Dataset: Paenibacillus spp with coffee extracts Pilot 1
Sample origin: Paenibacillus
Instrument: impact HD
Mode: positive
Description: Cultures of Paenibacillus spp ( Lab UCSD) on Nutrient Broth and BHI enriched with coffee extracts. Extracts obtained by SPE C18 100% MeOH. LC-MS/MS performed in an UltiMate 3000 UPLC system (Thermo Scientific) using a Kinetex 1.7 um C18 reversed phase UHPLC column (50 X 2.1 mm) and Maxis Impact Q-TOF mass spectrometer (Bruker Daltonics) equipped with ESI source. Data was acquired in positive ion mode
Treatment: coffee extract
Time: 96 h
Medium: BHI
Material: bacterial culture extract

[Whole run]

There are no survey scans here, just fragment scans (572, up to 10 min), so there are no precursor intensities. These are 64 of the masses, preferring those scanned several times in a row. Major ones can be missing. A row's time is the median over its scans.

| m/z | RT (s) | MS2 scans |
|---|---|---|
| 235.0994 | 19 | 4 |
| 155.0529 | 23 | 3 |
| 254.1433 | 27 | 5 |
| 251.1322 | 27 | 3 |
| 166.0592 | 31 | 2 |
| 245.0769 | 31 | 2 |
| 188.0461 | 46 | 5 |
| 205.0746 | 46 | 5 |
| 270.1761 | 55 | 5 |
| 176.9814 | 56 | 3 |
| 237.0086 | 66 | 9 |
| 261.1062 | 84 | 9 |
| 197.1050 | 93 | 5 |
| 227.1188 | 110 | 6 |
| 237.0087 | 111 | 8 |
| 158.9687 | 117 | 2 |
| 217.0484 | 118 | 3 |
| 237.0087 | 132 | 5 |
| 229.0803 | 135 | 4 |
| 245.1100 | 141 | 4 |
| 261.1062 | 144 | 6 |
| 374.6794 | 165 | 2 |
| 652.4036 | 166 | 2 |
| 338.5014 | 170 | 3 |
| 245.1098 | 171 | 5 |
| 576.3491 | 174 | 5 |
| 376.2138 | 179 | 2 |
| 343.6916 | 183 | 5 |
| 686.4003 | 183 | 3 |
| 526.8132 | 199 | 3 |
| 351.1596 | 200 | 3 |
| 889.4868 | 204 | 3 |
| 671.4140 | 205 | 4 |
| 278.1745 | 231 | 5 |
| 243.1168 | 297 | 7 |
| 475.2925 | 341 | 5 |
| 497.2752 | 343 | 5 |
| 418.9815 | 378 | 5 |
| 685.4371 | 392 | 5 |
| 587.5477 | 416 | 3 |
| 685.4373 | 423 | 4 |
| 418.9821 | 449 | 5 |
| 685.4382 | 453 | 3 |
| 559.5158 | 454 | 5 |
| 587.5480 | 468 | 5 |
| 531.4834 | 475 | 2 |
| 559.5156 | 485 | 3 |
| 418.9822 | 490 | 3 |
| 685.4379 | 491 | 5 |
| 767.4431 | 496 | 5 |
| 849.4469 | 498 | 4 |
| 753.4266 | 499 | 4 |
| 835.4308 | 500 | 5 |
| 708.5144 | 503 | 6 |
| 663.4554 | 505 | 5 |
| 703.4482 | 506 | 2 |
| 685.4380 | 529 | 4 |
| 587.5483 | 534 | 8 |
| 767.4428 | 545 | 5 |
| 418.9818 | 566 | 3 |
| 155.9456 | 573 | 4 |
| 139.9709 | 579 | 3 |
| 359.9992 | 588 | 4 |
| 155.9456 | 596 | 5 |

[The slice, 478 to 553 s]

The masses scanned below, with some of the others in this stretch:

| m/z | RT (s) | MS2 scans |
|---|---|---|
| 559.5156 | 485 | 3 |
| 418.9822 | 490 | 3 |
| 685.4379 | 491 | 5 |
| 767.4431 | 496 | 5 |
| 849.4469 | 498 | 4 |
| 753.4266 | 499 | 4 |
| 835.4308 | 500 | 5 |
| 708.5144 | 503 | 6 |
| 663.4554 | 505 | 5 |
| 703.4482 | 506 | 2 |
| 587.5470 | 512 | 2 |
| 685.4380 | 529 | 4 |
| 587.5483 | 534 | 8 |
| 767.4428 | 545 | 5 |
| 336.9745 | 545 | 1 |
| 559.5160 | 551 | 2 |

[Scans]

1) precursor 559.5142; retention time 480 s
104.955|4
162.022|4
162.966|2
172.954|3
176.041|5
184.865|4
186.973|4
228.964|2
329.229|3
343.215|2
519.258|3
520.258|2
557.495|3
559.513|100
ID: Reads as inorganic or metal-containing ion. Estimated probability 0.80.

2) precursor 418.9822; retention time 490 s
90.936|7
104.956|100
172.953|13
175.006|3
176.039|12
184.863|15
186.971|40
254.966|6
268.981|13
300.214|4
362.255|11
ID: Reads as inorganic or metal-containing ion. Estimated probability 0.80.

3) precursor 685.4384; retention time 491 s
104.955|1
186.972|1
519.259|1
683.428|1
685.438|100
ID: Tentative composition C42H63NaO4P+. Another ion of the same compound would help confirm this.

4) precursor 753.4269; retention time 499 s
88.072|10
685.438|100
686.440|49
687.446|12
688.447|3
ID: Formula candidates: C40H67O9P2+ 0.10.

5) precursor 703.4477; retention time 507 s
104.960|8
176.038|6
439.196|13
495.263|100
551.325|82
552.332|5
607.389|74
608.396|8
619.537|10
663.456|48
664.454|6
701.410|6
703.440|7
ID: Tentative composition C42H65NaO5P+. Estimated probability 0.87.
Peak formulas, by exact mass: 703.440 precursor | 663.456 C42H64O4P+ (loss of HNaO) | 551.325 C32H49NaO4P+ | 495.263 C28H41NaO4P+

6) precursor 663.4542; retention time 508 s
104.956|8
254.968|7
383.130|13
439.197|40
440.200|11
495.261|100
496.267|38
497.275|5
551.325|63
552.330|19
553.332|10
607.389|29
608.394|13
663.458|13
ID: Tentative composition C42H64O4P+. The call may need more than this one scan.

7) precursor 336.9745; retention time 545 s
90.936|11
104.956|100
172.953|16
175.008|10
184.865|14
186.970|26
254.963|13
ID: Reads as inorganic or metal-containing ion. Estimated probability 0.80.

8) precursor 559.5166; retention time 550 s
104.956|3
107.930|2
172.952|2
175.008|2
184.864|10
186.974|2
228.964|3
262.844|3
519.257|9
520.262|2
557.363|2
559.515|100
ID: Reads as inorganic or metal-containing ion. Estimated probability 0.65.

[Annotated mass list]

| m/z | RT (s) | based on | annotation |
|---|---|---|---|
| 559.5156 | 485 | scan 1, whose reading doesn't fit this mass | no label |
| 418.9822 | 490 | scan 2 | probably an inorganic or metal-containing ion |
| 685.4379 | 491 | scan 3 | tentatively C42H63NaO4P+ |
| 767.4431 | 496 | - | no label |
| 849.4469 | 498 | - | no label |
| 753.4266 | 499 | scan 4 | no label |
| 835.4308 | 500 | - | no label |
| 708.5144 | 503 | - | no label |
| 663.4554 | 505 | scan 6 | tentatively C42H64O4P+ |
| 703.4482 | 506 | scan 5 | tentatively C42H65NaO5P+ |
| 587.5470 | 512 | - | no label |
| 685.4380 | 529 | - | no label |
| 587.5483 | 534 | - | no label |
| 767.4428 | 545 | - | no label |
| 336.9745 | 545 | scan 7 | probably an inorganic or metal-containing ion |
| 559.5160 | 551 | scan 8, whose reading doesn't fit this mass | no label |